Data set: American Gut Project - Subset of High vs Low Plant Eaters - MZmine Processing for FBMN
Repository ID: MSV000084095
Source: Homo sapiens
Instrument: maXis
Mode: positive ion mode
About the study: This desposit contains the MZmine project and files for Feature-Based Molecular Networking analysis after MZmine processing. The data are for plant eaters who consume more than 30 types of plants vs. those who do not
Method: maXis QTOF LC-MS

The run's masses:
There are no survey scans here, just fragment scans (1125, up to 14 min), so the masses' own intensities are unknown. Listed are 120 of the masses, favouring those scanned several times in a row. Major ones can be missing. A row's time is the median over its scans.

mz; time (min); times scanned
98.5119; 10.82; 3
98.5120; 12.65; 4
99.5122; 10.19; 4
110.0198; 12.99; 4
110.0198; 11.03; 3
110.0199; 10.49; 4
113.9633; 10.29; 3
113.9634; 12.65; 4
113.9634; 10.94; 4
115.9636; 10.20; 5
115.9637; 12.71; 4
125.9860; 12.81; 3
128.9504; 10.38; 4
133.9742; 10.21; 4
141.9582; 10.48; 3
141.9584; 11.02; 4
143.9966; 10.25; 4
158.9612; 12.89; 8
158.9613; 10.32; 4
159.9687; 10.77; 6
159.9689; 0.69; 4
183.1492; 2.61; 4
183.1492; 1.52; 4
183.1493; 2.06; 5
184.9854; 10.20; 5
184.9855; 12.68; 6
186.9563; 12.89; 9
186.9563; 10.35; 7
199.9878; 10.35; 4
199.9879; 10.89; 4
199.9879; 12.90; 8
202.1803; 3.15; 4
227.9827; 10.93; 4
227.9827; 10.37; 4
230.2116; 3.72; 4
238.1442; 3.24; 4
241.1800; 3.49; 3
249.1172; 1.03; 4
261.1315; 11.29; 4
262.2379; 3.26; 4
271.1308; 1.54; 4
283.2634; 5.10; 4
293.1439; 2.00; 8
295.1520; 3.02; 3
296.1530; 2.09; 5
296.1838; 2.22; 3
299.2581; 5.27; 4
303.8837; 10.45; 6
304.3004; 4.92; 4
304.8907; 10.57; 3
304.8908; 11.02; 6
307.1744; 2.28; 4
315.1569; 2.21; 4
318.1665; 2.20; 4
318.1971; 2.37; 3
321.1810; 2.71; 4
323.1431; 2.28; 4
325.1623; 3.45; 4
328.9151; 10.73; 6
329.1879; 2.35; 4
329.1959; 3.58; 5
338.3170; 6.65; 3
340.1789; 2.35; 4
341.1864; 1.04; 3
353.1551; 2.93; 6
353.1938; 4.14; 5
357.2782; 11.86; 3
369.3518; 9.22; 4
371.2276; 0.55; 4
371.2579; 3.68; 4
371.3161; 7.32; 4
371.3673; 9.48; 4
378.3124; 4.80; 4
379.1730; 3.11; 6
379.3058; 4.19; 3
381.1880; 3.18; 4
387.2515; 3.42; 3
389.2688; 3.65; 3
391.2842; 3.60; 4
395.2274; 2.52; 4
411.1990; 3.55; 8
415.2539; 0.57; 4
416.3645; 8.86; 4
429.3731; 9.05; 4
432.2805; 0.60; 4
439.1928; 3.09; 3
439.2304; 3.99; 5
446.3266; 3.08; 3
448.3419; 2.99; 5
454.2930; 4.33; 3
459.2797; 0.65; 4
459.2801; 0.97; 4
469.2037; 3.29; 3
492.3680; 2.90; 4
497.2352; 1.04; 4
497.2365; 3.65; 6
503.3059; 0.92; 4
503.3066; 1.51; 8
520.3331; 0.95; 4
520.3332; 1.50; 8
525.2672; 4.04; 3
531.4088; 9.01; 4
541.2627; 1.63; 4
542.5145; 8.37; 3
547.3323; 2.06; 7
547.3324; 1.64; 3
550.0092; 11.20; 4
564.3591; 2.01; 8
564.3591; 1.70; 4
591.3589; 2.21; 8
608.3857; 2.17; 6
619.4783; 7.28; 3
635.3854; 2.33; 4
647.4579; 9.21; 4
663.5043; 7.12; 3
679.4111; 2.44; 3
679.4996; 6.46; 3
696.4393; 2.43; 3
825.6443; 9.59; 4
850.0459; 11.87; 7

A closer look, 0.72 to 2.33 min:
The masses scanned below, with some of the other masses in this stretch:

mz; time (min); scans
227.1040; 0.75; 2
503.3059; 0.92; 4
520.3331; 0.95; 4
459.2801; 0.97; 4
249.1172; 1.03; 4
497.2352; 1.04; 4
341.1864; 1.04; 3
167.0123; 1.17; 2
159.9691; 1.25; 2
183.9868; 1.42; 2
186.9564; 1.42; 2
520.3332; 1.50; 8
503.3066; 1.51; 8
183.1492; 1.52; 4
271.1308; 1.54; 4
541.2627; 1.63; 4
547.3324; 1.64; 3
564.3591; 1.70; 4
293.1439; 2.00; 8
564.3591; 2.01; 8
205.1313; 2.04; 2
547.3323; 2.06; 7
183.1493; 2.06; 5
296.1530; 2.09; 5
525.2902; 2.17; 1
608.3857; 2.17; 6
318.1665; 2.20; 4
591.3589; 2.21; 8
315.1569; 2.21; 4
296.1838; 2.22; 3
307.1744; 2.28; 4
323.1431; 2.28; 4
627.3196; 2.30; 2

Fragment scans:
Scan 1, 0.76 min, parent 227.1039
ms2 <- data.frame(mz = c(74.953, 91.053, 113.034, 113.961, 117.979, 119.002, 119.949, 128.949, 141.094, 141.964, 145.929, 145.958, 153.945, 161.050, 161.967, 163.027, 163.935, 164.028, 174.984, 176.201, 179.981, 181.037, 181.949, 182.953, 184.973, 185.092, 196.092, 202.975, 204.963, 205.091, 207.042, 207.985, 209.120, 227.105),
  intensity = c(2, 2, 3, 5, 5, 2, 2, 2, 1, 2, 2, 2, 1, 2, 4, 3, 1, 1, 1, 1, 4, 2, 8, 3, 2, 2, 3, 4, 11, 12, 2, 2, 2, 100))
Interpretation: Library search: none. No formula scored well. Losses from the precursor: C2H2O to 185.092. Low-mass fragments fit 113.034 C4H5N2O2+, 91.053 C7H7+.

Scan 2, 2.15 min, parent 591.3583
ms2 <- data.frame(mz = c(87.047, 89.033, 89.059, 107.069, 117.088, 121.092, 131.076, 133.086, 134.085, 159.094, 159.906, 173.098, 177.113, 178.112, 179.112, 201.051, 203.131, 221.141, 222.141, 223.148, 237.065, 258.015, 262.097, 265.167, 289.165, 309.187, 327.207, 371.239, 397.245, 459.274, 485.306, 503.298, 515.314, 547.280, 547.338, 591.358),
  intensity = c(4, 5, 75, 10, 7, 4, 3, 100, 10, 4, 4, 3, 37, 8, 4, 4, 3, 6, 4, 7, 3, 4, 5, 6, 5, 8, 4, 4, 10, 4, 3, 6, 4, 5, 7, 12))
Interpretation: [M+H]+ of C26H54O14, probably HO-PEG13-OH, OCCOCCOCCOCCOCCOCCOCCOCCOCCOCCOCCOCCOCCO. This scan alone may not settle the call. (p = 0.78).
Peaks: 89.059: C4H9O2+; 107.069: C4H11O3+; 133.086: C6H13O3+; 223.148: C17H19+; 289.165: C14H25O6+; 591.358: C26H55O14+ precursor
Ranked candidates for C26H54O14 [M+H]+: HO-PEG13-OH, OCCOCCOCCOCCOCCOCCOCCOCCOCCOCCOCCOCCOCCO: 78%; not listed: 22%

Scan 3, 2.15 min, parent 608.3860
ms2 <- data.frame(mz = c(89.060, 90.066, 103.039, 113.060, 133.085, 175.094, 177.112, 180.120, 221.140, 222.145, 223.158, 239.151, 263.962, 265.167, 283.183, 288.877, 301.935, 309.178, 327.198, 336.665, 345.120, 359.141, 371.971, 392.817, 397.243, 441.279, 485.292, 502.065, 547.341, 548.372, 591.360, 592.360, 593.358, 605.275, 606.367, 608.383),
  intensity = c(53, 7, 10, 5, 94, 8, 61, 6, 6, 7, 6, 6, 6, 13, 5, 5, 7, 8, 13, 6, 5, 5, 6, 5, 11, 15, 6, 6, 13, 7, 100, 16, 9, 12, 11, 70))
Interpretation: Appears at about the same time as scan 2, and the two masses fit one molecule, C26H54O14, as [M+H]+ there and [M+NH4]+ here. [M+NH4]+ of C26H54O14, probably HO-PEG13-OH, OCCOCCOCCOCCOCCOCCOCCOCCOCCOCCOCCOCCOCCO. (p = 0.82).
Peaks: 89.060: C4H9O2+; 103.039: C4H7O3+; 113.060: C6H9O2+; 133.085: C6H13O3+; 177.112: C8H17O4+; 265.167: C15H23NO3+•; 327.198: C24H25N+•; 591.360: C26H55O14+ (NH3 lost); 608.383: C26H58NO14+ precursor
Ranked candidates for C26H54O14 [M+NH4]+: HO-PEG13-OH, OCCOCCOCCOCCOCCOCCOCCOCCOCCOCCOCCOCCOCCO: 82%; not listed: 18%

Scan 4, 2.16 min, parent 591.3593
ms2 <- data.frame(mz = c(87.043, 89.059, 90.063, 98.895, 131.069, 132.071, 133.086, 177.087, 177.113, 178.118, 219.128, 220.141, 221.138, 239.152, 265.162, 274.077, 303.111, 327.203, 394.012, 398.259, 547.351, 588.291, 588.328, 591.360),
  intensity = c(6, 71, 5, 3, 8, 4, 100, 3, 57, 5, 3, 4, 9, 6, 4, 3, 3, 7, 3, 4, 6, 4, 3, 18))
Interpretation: [M+H]+ of C26H54O14, probably HO-PEG13-OH, OCCOCCOCCOCCOCCOCCOCCOCCOCCOCCOCCOCCOCCO. This scan alone may not settle the call. (p = 0.78).
Peaks: 87.043: C4H7O2+; 89.059: C4H9O2+; 131.069: C6H11O3+; 133.086: C6H13O3+; 221.138: C10H21O5+; 591.360: C26H55O14+ precursor
Ranked candidates for C26H54O14 [M+H]+: HO-PEG13-OH, OCCOCCOCCOCCOCCOCCOCCOCCOCCOCCOCCOCCOCCO: 78%; not listed: 22%

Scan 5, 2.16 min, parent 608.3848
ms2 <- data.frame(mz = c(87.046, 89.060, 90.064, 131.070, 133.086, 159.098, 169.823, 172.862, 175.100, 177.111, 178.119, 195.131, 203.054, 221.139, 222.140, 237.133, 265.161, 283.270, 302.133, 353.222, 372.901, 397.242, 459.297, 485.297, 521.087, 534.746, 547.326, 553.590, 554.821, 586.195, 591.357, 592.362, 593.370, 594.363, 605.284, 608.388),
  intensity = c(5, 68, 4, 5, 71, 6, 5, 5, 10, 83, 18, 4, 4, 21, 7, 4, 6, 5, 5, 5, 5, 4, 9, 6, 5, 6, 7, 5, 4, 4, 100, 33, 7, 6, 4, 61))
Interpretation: Appears at about the same time as scan 2, and the two masses fit one molecule, C26H54O14, as [M+H]+ there and [M+NH4]+ here. Going by this scan only: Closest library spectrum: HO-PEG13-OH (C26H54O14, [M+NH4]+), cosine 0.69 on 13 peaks; too weak to name it. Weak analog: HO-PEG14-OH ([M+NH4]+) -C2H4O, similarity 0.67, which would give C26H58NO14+. No formula scored well. Losses from the precursor: NH3 to 591.357. Low-mass fragments fit 133.086 C6H13O3+, 89.060 C4H9O2+. Possible markers: 133.086 (polyethylene glycol unit), 89.060 (polyethylene glycol unit).

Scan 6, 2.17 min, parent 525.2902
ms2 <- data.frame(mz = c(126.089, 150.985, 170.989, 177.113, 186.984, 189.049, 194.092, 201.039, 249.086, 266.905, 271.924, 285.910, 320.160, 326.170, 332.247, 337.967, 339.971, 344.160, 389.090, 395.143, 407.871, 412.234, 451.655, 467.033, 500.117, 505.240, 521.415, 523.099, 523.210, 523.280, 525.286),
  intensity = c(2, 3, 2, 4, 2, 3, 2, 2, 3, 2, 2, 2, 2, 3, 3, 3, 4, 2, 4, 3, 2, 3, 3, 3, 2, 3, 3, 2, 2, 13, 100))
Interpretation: Best ion formula, uncertain: C22H46NaO12+. Another ion of the same compound would help confirm this.

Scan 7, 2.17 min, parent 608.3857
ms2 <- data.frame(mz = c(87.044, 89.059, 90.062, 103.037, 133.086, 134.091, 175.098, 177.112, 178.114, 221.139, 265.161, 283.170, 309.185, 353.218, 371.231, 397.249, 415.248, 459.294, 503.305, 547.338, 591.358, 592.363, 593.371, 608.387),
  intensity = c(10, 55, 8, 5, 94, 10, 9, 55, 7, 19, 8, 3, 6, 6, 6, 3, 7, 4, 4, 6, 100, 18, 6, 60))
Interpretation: Comes out with scan 2, and together they fit one molecule, C26H54O14, as [M+H]+ there and [M+NH4]+ here. [M+NH4]+ of C26H54O14, probably HO-PEG13-OH, OCCOCCOCCOCCOCCOCCOCCOCCOCCOCCOCCOCCOCCO. (p = 0.86).
Peaks: 87.044: C4H7O2+; 89.059: C4H9O2+; 133.086: C6H13O3+; 177.112: C8H17O4+; 221.139: C10H21O5+; 309.185: C21H25O2+; 503.305: C22H47O12+; 591.358: C26H55O14+ (NH3 lost); 608.387: C26H58NO14+ precursor
Ranked candidates for C26H54O14 [M+NH4]+: HO-PEG13-OH, OCCOCCOCCOCCOCCOCCOCCOCCOCCOCCOCCOCCOCCO: 86%; not listed: 14%

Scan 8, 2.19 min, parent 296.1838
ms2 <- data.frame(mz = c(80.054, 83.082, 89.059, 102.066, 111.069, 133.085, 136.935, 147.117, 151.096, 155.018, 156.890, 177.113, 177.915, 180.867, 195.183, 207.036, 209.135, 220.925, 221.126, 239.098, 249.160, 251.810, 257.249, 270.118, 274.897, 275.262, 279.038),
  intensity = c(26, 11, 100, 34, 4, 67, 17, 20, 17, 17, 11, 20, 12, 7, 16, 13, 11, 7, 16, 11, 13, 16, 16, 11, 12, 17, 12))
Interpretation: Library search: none. Candidate ion formulas, none certain: C16H26NO4+ 0.13. Low-mass fragments fit 147.117 C11H15+, 89.059 C4H9O2+. Possible markers: 89.059 (polyethylene glycol unit).

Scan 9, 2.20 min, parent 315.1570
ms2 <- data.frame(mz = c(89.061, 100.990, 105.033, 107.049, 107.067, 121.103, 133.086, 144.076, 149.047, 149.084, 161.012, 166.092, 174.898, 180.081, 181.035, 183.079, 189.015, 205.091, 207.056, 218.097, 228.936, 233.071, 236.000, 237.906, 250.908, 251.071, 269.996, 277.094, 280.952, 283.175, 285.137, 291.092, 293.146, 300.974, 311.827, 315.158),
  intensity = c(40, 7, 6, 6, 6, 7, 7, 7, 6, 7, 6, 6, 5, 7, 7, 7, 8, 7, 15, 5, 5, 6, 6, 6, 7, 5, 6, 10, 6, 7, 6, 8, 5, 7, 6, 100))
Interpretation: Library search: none. No formula scored well. Low-mass fragments fit 144.076 C5H10N3O2+, 133.086 C6H13O3+, 107.049 C7H7O+. Possible markers: 133.086 (polyethylene glycol unit).

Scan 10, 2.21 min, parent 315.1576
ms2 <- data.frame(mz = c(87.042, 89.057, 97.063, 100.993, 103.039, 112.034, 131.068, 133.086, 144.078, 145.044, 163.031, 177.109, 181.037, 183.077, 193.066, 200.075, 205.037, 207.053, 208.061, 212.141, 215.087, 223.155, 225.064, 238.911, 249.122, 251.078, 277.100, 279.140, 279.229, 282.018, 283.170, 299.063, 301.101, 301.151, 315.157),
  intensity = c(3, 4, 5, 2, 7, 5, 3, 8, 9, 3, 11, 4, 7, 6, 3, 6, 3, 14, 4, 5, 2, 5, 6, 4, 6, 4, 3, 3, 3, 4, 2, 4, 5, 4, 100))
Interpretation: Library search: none. No formula scored well. Low-mass fragments fit 133.086 C6H13O3+, 103.039 C4H7O3+. Possible markers: 133.086 (polyethylene glycol unit).

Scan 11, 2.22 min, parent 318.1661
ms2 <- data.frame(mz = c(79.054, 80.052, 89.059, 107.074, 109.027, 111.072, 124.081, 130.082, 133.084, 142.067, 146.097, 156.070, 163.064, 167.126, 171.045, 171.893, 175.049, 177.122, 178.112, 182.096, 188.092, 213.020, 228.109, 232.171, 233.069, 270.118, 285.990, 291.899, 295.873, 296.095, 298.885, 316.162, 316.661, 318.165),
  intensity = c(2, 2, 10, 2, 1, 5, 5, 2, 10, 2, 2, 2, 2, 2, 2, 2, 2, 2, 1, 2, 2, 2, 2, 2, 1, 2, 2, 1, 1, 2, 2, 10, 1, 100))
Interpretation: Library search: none. No formula scored well. Low-mass fragments fit 89.059 C4H9O2+, 79.054 C6H7+. Possible markers: 89.059 (polyethylene glycol unit).

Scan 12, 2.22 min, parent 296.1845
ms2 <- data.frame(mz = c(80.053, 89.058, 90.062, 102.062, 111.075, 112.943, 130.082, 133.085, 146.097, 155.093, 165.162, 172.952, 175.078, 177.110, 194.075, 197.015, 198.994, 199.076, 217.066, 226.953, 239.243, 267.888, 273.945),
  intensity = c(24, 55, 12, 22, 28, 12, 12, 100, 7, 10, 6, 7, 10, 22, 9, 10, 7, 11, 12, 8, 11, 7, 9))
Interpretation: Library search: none. No formula scored well. Low-mass fragments fit 146.097 C10H12N+, 89.058 C4H9O2+. Possible markers: 89.058 (polyethylene glycol unit).

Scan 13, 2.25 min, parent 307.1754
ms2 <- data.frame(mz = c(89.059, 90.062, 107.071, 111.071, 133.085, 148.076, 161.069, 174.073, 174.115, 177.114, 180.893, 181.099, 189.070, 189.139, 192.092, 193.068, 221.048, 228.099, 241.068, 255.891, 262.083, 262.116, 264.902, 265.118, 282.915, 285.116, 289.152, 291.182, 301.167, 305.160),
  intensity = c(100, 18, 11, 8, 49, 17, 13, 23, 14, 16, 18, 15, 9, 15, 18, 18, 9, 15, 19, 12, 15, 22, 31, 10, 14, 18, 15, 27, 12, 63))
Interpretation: Best ion formula, uncertain: C14H27O7+. This scan alone may not settle the call.

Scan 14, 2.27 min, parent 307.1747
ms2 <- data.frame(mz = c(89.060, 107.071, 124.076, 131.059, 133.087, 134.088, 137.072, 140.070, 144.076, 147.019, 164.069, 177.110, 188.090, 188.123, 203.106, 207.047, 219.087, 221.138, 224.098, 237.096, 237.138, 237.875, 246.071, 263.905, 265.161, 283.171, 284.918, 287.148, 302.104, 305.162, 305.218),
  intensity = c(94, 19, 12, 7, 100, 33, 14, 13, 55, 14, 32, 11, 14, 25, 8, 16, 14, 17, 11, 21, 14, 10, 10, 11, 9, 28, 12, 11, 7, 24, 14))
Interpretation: Best ion formula, uncertain: C14H27O7+. This scan alone may not settle the call.

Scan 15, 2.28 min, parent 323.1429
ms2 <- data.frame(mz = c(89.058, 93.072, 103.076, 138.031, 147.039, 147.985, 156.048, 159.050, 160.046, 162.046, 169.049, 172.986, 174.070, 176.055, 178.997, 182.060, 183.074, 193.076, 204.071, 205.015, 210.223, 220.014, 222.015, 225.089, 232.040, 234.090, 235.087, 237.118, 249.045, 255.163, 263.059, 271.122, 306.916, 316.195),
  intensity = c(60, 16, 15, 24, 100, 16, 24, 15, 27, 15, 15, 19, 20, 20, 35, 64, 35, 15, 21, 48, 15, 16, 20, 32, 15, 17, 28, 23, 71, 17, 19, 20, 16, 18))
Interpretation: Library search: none. No formula scored well. Low-mass fragments fit 103.076 C5H11O2+, 89.058 C4H9O2+. Possible markers: 89.058 (polyethylene glycol unit).

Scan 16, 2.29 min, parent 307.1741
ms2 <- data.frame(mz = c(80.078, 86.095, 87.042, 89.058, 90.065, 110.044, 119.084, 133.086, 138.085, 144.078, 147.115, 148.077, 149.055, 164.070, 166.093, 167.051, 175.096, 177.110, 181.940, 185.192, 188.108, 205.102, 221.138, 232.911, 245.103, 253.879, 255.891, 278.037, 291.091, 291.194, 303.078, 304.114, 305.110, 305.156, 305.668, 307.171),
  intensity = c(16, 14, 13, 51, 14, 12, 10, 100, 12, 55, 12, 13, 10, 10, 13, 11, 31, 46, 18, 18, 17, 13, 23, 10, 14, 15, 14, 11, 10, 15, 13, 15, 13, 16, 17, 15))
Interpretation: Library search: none. No formula scored well. Low-mass fragments fit 133.086 C6H13O3+, 86.095 C5H12N+. Possible markers: 133.086 (polyethylene glycol unit).

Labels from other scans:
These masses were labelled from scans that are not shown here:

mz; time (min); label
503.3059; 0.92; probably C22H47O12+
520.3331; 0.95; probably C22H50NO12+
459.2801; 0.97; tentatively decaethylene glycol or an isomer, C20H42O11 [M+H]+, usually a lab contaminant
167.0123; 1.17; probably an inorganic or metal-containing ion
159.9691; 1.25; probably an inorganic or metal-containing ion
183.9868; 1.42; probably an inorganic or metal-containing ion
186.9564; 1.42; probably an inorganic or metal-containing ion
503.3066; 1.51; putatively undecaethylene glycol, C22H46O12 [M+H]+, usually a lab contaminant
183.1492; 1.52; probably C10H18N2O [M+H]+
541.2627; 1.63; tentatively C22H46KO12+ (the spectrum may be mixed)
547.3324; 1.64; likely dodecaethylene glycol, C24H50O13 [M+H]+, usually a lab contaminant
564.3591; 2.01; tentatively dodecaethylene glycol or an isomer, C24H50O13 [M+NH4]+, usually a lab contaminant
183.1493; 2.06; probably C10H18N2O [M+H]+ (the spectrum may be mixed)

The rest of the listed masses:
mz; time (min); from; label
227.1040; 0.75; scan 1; unknown
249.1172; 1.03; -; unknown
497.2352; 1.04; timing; probably [M+K]+ of the molecule that gives 459.2801 (tentatively decaethylene glycol or an isomer), usually a lab contaminant
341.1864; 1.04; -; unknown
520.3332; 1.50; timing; probably [M+NH4]+ of the molecule that gives 503.3066 (putatively undecaethylene glycol), usually a lab contaminant
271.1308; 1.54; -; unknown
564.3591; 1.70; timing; probably [M+NH4]+ of the molecule that gives 547.3324 (likely dodecaethylene glycol), usually a lab contaminant
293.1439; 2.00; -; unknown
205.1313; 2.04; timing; probably [M+Na]+ of the molecule that gives 183.1493 (C10H18N2O)
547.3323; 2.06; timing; probably [M+H]+ of the molecule that gives 564.3591 (tentatively dodecaethylene glycol or an isomer), usually a lab contaminant
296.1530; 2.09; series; probably an ethoxylated polymer, in a series with steps of C2H4O
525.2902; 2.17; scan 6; tentatively C22H46NaO12+
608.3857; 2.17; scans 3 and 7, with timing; probably [M+NH4]+ of the molecule that gives 591.3589 (likely HO-PEG13-OH), usually a lab contaminant
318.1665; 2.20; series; probably an ethoxylated polymer, in a series with steps of C2H4O
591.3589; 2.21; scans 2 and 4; likely HO-PEG13-OH, C26H54O14 [M+H]+, usually a lab contaminant
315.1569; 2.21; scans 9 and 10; unknown
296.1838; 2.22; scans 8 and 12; unknown
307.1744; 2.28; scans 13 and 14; tentatively C14H27O7+, in a PEG-type series, so probably a contaminant
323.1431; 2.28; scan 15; unknown
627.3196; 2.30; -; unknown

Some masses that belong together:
- At 0.97 min, 2 masses probably come from one molecule, tentatively decaethylene glycol or an isomer (C20H42O11), usually a lab contaminant: 459.2801 [M+H]+ and 497.2352 [M+K]+.
- At 1.51 min, 2 masses probably come from one molecule, putatively undecaethylene glycol (C22H46O12), usually a lab contaminant: 503.3066 [M+H]+ and 520.3332 [M+NH4]+.
- At 1.64 min, 2 masses probably come from one molecule, likely dodecaethylene glycol (C24H50O13), usually a lab contaminant: 547.3324 [M+H]+ and 564.3591 [M+NH4]+.
- At 2.01 min, 2 masses probably come from one molecule, tentatively dodecaethylene glycol or an isomer (C24H50O13), usually a lab contaminant: 564.3591 [M+NH4]+ and 547.3323 [M+H]+.
- At 2.06 min, 2 masses probably come from one molecule, C10H18N2O: 183.1493 [M+H]+ and 205.1313 [M+Na]+.
- At 2.21 min, 2 masses probably come from one molecule, likely HO-PEG13-OH (C26H54O14), usually a lab contaminant: 591.3589 [M+H]+ and 608.3857 [M+NH4]+.